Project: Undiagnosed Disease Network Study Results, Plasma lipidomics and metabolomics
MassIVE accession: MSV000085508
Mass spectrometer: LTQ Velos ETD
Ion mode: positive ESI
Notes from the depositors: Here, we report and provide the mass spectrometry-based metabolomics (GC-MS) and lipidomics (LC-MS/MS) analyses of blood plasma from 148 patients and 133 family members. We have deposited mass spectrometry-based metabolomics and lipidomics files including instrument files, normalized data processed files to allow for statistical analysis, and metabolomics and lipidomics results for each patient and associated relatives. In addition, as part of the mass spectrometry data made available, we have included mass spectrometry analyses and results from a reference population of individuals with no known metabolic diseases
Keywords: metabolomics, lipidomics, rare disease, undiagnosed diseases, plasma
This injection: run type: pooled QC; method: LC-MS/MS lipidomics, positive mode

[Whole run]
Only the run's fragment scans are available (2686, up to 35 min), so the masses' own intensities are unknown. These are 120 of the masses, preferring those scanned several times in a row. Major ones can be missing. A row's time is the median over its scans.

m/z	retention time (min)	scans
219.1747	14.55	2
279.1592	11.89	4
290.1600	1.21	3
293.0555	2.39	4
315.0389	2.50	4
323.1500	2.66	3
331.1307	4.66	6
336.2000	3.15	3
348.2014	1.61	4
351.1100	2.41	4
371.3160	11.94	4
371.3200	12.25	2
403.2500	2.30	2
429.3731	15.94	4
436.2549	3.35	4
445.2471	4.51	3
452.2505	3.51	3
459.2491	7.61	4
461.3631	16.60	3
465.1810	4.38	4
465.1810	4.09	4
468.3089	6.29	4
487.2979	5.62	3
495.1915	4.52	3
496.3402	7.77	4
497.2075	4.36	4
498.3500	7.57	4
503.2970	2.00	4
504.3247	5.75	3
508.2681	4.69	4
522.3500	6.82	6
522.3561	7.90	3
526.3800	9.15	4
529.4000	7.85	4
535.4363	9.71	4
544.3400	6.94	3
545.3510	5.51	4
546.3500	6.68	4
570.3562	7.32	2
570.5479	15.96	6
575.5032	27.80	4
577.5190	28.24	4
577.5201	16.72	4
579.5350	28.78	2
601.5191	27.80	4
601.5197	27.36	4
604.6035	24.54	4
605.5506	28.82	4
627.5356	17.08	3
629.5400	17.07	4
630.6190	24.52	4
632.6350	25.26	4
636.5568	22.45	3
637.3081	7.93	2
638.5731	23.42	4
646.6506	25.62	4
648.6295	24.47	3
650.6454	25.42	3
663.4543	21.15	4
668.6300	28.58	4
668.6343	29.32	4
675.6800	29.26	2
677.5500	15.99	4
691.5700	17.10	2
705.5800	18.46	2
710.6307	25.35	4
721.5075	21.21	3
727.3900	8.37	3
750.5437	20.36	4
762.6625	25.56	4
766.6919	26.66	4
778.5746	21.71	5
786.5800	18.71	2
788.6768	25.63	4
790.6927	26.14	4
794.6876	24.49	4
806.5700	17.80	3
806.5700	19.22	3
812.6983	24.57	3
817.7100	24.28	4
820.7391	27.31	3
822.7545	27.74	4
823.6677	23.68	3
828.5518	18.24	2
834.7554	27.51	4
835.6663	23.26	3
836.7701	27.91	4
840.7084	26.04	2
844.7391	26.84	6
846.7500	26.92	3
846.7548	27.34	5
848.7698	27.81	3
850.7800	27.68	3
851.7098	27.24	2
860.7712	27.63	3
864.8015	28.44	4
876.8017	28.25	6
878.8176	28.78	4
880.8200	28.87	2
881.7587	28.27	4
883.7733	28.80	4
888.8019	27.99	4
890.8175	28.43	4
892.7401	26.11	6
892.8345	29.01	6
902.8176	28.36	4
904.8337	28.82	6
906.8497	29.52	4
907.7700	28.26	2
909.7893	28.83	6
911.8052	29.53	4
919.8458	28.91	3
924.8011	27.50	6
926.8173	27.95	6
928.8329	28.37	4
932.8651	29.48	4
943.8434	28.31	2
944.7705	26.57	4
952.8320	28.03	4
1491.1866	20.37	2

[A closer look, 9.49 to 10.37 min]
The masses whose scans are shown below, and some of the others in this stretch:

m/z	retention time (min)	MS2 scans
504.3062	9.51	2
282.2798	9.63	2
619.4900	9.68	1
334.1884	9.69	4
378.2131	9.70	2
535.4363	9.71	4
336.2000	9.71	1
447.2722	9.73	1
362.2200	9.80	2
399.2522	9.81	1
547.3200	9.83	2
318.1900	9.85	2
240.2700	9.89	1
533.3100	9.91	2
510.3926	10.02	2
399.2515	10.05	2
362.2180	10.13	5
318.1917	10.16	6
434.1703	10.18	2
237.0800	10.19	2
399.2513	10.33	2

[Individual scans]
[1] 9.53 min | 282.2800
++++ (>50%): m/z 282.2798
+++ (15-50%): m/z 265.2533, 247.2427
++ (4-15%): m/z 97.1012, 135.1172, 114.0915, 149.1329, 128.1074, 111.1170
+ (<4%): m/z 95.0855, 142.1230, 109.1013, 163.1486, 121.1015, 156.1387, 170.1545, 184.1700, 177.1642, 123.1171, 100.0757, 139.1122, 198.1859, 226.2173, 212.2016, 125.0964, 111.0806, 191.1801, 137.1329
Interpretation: Tentatively the lipid FA 18:1 amide (C18H35NO, [M+H]+). Estimated probability 0.61.
Annotated peaks:
- m/z 95.0855 C7H11+
- m/z 97.1012 C7H13+
- m/z 100.0757 C5H10NO+
- m/z 109.1013 C8H13+
- m/z 111.0806 C7H11O+
- m/z 111.1170 C8H15+
- m/z 114.0915 C6H12NO+
- m/z 121.1015 C9H13+
- m/z 123.1171 C9H15+
- m/z 125.0964 C8H13O+
- m/z 128.1074 C7H14NO+
- m/z 135.1172 C10H15+
- m/z 137.1329 C10H17+
- m/z 139.1122 C9H15O+
- m/z 142.1230 C8H16NO+
- m/z 149.1329 C11H17+
- m/z 156.1387 C9H18NO+
- m/z 170.1545 C10H20NO+
- m/z 184.1700 C11H22NO+ loss of C7H14
- m/z 198.1859 C12H24NO+ loss of C6H12
- m/z 212.2016 C13H26NO+ loss of C5H10
- m/z 226.2173 C14H28NO+ loss of C4H8
- m/z 247.2427 C18H31+ loss of H2O + NH3
- m/z 265.2533 C18H33O+ loss of NH3
- m/z 282.2798 C18H36NO+ precursor

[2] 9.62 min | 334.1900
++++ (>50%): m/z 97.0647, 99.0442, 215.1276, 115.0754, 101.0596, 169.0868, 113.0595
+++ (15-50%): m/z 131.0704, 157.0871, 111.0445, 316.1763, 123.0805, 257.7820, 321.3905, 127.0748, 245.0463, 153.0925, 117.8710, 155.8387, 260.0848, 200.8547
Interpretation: By mass alone: 169.0868 C9H13O3+, 131.0704 C6H11O3+, 111.0445 C6H7O2+, 99.0442 C5H7O2+. No confident formula. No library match.

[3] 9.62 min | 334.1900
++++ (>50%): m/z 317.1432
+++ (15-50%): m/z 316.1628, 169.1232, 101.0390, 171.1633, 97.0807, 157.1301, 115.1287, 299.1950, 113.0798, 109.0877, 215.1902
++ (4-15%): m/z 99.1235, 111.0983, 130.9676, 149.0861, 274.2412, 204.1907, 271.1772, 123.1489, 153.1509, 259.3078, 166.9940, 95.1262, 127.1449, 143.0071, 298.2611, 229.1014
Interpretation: By mass alone: 169.1232 C10H17O2+, 101.0390 C8H5+. No confident formula. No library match.

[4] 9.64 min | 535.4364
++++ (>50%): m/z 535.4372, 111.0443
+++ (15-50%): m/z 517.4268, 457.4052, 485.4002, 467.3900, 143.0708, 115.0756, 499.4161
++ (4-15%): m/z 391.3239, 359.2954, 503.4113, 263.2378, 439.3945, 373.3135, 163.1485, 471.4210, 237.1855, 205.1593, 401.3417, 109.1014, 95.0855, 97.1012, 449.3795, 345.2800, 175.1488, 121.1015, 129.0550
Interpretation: Best ion formula, uncertain: C33H59O5+. Estimated probability 0.75.
Annotated peaks:
- m/z 95.0855 C7H11+
- m/z 97.1012 C7H13+
- m/z 109.1014 C8H13+
- m/z 111.0443 C6H7O2+
- m/z 115.0756 C6H11O2+
- m/z 121.1015 C9H13+
- m/z 129.0550 C6H9O3+
- m/z 143.0708 C7H11O3+
- m/z 163.1485 C12H19+
- m/z 175.1488 C13H19+
- m/z 205.1593 C14H21O+
- m/z 237.1855 C15H25O2+
- m/z 263.2378 C18H31O+
- m/z 345.2800 C23H37O2+
- m/z 359.2954 C24H39O2+
- m/z 401.3417 C27H45O2+
- m/z 439.3945 C31H51O+
- m/z 449.3795 C32H49O+
- m/z 457.4052 C31H53O2+ loss of C2H6O3
- m/z 467.3900 C32H51O2+
- m/z 471.4210 C32H55O2+ loss of CH2O2 + H2O
- m/z 485.4002 C32H53O3+
- m/z 499.4161 C33H55O3+ loss of 2 H2O
- m/z 503.4113 C32H55O4+ loss of CH4O
- m/z 517.4268 C33H57O4+ loss of H2O
- m/z 535.4372 C33H59O5+ precursor

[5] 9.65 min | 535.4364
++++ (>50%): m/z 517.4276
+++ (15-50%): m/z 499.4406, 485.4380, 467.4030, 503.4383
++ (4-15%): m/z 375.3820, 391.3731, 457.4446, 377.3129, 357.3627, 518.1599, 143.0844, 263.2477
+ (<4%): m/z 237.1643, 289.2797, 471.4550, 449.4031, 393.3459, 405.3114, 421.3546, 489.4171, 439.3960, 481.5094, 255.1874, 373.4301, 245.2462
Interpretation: Best ion formula, uncertain: C33H59O5+.

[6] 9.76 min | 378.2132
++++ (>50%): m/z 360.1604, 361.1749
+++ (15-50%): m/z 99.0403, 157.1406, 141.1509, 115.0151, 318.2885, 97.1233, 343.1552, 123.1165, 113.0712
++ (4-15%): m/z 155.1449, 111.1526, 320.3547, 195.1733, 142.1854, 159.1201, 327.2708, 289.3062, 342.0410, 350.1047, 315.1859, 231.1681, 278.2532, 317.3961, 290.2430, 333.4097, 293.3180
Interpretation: Best ion formula, uncertain: C17H32NO8+. This scan alone may not settle the call. Much of the strong signal is not assigned to this ion.

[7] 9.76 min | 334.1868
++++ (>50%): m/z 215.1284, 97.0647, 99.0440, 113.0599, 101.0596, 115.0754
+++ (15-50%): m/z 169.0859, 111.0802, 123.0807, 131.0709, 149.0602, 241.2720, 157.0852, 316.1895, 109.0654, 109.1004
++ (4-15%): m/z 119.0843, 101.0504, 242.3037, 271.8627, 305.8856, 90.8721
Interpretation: Best ion formula, uncertain: C15H28NO7+. This spectrum alone may not be enough to confirm it. Estimated probability 0.81.
Annotated peaks:
- m/z 97.0647 C6H9O+
- m/z 99.0440 C5H7O2+
- m/z 101.0596 C5H9O2+
- m/z 109.0654 C7H9O+
- m/z 109.1004 C8H13+
- m/z 111.0802 C7H11O+
- m/z 113.0599 C6H9O2+
- m/z 115.0754 C6H11O2+
- m/z 123.0807 C8H11O+
- m/z 131.0709 C6H11O3+
- m/z 149.0602 C9H9O2+
- m/z 169.0859 C9H13O3+
- m/z 215.1284 C11H19O4+

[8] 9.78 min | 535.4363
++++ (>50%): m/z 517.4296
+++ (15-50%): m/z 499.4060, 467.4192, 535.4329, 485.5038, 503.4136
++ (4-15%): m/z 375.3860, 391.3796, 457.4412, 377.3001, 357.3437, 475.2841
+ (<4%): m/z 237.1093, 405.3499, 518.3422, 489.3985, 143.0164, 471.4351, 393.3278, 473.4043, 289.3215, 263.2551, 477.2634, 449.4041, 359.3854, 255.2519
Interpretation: Best ion formula, uncertain: C33H59O5+. This scan alone may not settle the call.

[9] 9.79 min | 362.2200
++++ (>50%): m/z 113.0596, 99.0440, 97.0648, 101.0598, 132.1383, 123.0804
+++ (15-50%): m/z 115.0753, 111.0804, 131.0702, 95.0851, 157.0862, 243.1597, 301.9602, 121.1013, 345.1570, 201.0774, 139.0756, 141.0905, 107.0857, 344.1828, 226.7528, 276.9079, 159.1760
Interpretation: Composition C17H32NO7+; not identified further. Estimated probability 0.97.
Annotated peaks:
- m/z 95.0851 C7H11+
- m/z 97.0648 C6H9O+
- m/z 99.0440 C5H7O2+
- m/z 101.0598 C5H9O2+
- m/z 107.0857 C8H11+
- m/z 111.0804 C7H11O+
- m/z 113.0596 C6H9O2+
- m/z 115.0753 C6H11O2+
- m/z 121.1013 C9H13+
- m/z 123.0804 C8H11O+
- m/z 131.0702 C6H11O3+
- m/z 139.0756 C8H11O2+
- m/z 141.0905 C8H13O2+
- m/z 157.0862 C8H13O3+
- m/z 243.1597 C13H23O4+
- m/z 344.1828 C17H28O7+•

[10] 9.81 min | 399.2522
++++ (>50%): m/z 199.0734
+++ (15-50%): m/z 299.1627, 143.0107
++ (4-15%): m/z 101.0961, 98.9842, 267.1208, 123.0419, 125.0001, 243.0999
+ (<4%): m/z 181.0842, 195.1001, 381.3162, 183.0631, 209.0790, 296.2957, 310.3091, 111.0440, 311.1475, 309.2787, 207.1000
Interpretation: C18H39O7P, [M+H]+: Tri(butoxyethyl)phosphate or an isomer (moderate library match). CCCCOCCOP(=O)(OCCOCCCC)OCCOCCCC.
Annotated peaks:
- m/z 98.9842 H4O4P+
- m/z 101.0961 C6H13O+
- m/z 125.0001 C2H6O4P+
- m/z 143.0107 C2H8O5P+
- m/z 199.0734 C6H16O5P+
- m/z 243.0999 C8H20O6P+
- m/z 299.1627 C12H28O6P+

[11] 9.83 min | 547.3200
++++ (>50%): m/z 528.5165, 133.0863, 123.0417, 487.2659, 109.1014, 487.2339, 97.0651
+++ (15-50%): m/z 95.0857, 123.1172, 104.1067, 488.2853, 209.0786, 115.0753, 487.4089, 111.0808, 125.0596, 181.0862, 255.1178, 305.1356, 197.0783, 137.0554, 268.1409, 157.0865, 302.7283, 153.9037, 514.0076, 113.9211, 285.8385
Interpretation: By mass alone: 157.0865 C8H13O3+, 133.0863 C6H13O3+, 123.1172 C9H15+, 111.0808 C7H11O+, 109.1014 C8H13+, 104.1067 C5H14NO+, 97.0651 C6H9O+, 95.0857 C7H11+. No confident formula. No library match.

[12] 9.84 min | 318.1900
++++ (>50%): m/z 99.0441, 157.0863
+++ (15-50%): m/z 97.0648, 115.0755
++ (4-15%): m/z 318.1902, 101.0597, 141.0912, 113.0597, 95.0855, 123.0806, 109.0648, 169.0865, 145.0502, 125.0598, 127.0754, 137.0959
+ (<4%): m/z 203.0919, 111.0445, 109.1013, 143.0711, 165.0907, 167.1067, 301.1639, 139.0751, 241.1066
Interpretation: Ion C15H28NO6+, likely [M+NH4]+ of C15H24O6; structure open. Estimated probability 0.93.
Annotated peaks:
- m/z 95.0855 C7H11+
- m/z 97.0648 C6H9O+
- m/z 99.0441 C5H7O2+
- m/z 101.0597 C5H9O2+
- m/z 109.0648 C7H9O+
- m/z 113.0597 C6H9O2+
- m/z 115.0755 C6H11O2+
- m/z 123.0806 C8H11O+
- m/z 125.0598 C7H9O2+
- m/z 127.0754 C7H11O2+
- m/z 137.0959 C9H13O+
- m/z 141.0912 C8H13O2+
- m/z 145.0502 C6H9O4+
- m/z 157.0863 C8H13O3+
- m/z 169.0865 C9H13O3+
- m/z 318.1902 C15H28NO6+ precursor

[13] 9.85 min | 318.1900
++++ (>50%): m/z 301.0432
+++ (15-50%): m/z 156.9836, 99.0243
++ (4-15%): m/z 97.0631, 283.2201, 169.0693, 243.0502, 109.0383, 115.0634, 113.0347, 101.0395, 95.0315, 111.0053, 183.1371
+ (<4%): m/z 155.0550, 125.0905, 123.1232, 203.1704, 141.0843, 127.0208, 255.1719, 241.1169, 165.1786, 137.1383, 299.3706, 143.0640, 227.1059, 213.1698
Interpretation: Composition C15H28NO6+; not identified further. This scan alone may not settle the call. Much of the strong signal is not assigned to this ion.

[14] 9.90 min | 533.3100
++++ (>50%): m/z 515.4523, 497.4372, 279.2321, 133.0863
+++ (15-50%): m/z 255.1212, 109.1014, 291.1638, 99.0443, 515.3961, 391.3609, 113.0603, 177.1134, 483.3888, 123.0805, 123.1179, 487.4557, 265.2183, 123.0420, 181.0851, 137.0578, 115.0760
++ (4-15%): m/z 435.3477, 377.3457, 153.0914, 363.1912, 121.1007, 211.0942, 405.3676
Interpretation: Best ion formula, uncertain: C30H45O8+. This scan alone may not settle the call.

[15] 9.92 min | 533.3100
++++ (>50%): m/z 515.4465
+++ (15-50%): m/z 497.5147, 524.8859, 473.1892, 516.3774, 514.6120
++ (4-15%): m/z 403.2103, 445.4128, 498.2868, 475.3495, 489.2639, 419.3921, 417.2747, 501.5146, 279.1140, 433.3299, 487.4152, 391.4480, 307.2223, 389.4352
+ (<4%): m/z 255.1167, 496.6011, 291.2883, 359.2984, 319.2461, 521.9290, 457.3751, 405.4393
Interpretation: Best ion formula, uncertain: C30H45O8+. This scan alone may not settle the call. Much of the strong signal is not assigned to this ion.

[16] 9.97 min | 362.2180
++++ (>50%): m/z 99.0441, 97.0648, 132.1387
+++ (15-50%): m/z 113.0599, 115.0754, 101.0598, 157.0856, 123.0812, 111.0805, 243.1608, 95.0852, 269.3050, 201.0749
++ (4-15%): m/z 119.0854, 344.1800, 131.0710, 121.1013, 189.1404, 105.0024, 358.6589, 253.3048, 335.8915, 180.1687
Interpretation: Composition C17H32NO7+; not identified further. Estimated probability 0.97.
Annotated peaks:
- m/z 95.0852 C7H11+
- m/z 97.0648 C6H9O+
- m/z 99.0441 C5H7O2+
- m/z 101.0598 C5H9O2+
- m/z 111.0805 C7H11O+
- m/z 113.0599 C6H9O2+
- m/z 115.0754 C6H11O2+
- m/z 119.0854 C9H11+
- m/z 121.1013 C9H13+
- m/z 123.0812 C8H11O+
- m/z 131.0710 C6H11O3+
- m/z 157.0856 C8H13O3+

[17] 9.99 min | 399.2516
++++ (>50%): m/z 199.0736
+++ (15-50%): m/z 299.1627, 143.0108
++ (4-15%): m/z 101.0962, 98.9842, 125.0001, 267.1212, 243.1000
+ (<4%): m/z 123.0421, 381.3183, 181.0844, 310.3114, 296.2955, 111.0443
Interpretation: Level 3: C18H39O7P | [M+H]+ | Tri(butoxyethyl)phosphate or isomer | CCCCOCCOP(=O)(OCCOCCCC)OCCOCCCC.
Annotated peaks:
- m/z 98.9842 H4O4P+
- m/z 101.0962 C6H13O+
- m/z 125.0001 C2H6O4P+
- m/z 143.0108 C2H8O5P+
- m/z 199.0736 C6H16O5P+
- m/z 243.1000 C8H20O6P+
- m/z 299.1627 C12H28O6P+

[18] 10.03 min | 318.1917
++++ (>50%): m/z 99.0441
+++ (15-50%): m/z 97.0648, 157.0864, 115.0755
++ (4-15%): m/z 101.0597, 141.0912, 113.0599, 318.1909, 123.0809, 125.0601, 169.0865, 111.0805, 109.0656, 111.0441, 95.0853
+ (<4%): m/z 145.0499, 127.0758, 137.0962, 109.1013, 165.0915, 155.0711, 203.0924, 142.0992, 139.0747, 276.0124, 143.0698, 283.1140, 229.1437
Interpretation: Ion C15H28NO6+, likely [M+NH4]+ of C15H24O6; structure open. Estimated probability 0.93.
Annotated peaks:
- m/z 95.0853 C7H11+
- m/z 97.0648 C6H9O+
- m/z 99.0441 C5H7O2+
- m/z 101.0597 C5H9O2+
- m/z 109.0656 C7H9O+
- m/z 111.0441 C6H7O2+
- m/z 111.0805 C7H11O+
- m/z 113.0599 C6H9O2+
- m/z 115.0755 C6H11O2+
- m/z 123.0809 C8H11O+
- m/z 125.0601 C7H9O2+
- m/z 141.0912 C8H13O2+
- m/z 157.0864 C8H13O3+
- m/z 169.0865 C9H13O3+
- m/z 318.1909 C15H28NO6+ precursor

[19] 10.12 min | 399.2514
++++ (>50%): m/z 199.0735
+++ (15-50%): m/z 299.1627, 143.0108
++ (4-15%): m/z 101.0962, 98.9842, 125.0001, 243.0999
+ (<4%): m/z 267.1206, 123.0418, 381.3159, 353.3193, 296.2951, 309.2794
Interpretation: Level 3: C18H39O7P | [M+H]+ | Tri(butoxyethyl)phosphate or isomer | CCCCOCCOP(=O)(OCCOCCCC)OCCOCCCC.
Annotated peaks:
- m/z 98.9842 H4O4P+
- m/z 101.0962 C6H13O+
- m/z 125.0001 C2H6O4P+
- m/z 143.0108 C2H8O5P+
- m/z 199.0735 C6H16O5P+
- m/z 243.0999 C8H20O6P+
- m/z 299.1627 C12H28O6P+

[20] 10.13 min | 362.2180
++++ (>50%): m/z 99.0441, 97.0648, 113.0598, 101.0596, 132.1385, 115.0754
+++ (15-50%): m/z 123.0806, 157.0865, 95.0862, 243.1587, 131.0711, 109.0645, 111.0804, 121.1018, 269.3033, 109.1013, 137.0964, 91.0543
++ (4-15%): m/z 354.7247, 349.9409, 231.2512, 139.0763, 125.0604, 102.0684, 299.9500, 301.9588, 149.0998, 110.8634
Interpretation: Composition C17H32NO7+; not identified further. Estimated probability 0.97.
Annotated peaks:
- m/z 91.0543 C7H7+
- m/z 95.0862 C7H11+
- m/z 97.0648 C6H9O+
- m/z 99.0441 C5H7O2+
- m/z 101.0596 C5H9O2+
- m/z 109.0645 C7H9O+
- m/z 109.1013 C8H13+
- m/z 111.0804 C7H11O+
- m/z 113.0598 C6H9O2+
- m/z 115.0754 C6H11O2+
- m/z 121.1018 C9H13+
- m/z 123.0806 C8H11O+
- m/z 125.0604 C7H9O2+
- m/z 131.0711 C6H11O3+
- m/z 137.0964 C9H13O+
- m/z 139.0763 C8H11O2+
- m/z 157.0865 C8H13O3+
- m/z 243.1587 C13H23O4+

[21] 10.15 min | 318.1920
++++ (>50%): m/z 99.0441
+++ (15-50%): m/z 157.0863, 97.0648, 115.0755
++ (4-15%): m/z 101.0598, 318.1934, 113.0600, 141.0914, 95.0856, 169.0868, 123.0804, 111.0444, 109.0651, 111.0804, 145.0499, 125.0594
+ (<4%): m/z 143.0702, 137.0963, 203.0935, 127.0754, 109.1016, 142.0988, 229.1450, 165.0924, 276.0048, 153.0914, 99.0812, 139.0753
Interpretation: Ion C15H28NO6+, likely [M+NH4]+ of C15H24O6; structure open. Estimated probability 0.93.
Annotated peaks:
- m/z 95.0856 C7H11+
- m/z 97.0648 C6H9O+
- m/z 99.0441 C5H7O2+
- m/z 101.0598 C5H9O2+
- m/z 109.0651 C7H9O+
- m/z 111.0444 C6H7O2+
- m/z 111.0804 C7H11O+
- m/z 113.0600 C6H9O2+
- m/z 115.0755 C6H11O2+
- m/z 123.0804 C8H11O+
- m/z 125.0594 C7H9O2+
- m/z 141.0914 C8H13O2+
- m/z 145.0499 C6H9O4+
- m/z 157.0863 C8H13O3+
- m/z 169.0868 C9H13O3+
- m/z 318.1934 C15H28NO6+ precursor

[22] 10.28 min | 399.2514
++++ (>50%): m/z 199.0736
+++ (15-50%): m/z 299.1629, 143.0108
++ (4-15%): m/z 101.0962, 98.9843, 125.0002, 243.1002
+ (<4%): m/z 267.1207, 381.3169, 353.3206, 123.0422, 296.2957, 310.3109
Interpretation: C18H39O7P, [M+H]+: Tri(butoxyethyl)phosphate or an isomer (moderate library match). CCCCOCCOP(=O)(OCCOCCCC)OCCOCCCC.
Annotated peaks:
- m/z 98.9843 H4O4P+
- m/z 101.0962 C6H13O+
- m/z 125.0002 C2H6O4P+
- m/z 143.0108 C2H8O5P+
- m/z 199.0736 C6H16O5P+
- m/z 243.1002 C8H20O6P+
- m/z 299.1629 C12H28O6P+

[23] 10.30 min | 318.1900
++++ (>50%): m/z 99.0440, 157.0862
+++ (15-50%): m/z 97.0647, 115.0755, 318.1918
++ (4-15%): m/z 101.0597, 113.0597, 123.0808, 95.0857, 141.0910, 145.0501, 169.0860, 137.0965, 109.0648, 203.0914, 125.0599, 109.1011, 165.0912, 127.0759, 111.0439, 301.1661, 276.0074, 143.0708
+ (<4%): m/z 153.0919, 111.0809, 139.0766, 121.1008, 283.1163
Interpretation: Ion C15H28NO6+, likely [M+NH4]+ of C15H24O6; structure open. Estimated probability 0.93.
Annotated peaks:
- m/z 95.0857 C7H11+
- m/z 97.0647 C6H9O+
- m/z 99.0440 C5H7O2+
- m/z 101.0597 C5H9O2+
- m/z 109.0648 C7H9O+
- m/z 109.1011 C8H13+
- m/z 111.0439 C6H7O2+
- m/z 113.0597 C6H9O2+
- m/z 115.0755 C6H11O2+
- m/z 123.0808 C8H11O+
- m/z 125.0599 C7H9O2+
- m/z 127.0759 C7H11O2+
- m/z 137.0965 C9H13O+
- m/z 141.0910 C8H13O2+
- m/z 143.0708 C7H11O3+
- m/z 145.0501 C6H9O4+
- m/z 157.0862 C8H13O3+
- m/z 165.0912 C10H13O2+
- m/z 169.0860 C9H13O3+
- m/z 203.0914 C9H15O5+
- m/z 301.1661 C15H25O6+ loss of NH3
- m/z 318.1918 C15H28NO6+ precursor

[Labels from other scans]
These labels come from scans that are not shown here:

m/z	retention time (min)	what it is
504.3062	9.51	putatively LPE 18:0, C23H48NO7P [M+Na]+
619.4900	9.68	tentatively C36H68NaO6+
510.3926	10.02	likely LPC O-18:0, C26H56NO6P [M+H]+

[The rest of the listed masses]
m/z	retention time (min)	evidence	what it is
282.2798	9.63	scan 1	tentatively FA 18:1 amide, C18H35NO [M+H]+, usually a lab contaminant
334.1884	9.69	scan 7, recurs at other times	tentatively C15H28NO7+ (perhaps background, or a peak's tail)
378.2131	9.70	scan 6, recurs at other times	tentatively C17H32NO8+ (the spectrum may be mixed) (perhaps background, or a peak's tail)
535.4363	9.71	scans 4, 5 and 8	tentatively C33H59O5+
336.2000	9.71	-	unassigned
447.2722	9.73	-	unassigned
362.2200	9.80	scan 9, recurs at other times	C17H32NO7+ (perhaps background, or a peak's tail)
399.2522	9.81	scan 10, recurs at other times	tentatively Tri(butoxyethyl)phosphate or an isomer, C18H39O7P [M+H]+, usually a lab contaminant (perhaps background, or a peak's tail)
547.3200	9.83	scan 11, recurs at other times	unassigned (perhaps background, or a peak's tail)
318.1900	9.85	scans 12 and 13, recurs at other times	probably C15H24O6 [M+NH4]+ (perhaps background, or a peak's tail)
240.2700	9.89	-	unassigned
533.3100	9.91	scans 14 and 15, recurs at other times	tentatively C30H45O8+ (perhaps background, or a peak's tail)
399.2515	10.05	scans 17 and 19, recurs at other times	tentatively Tri(butoxyethyl)phosphate or an isomer, C18H39O7P [M+H]+, usually a lab contaminant (perhaps background, or a peak's tail)
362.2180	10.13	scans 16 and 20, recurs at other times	C17H32NO7+ (perhaps background, or a peak's tail)
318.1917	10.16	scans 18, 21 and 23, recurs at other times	probably C15H24O6 [M+NH4]+ (perhaps background, or a peak's tail)
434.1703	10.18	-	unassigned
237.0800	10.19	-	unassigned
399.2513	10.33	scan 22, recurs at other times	tentatively Tri(butoxyethyl)phosphate or an isomer, C18H39O7P [M+H]+, usually a lab contaminant (perhaps background, or a peak's tail)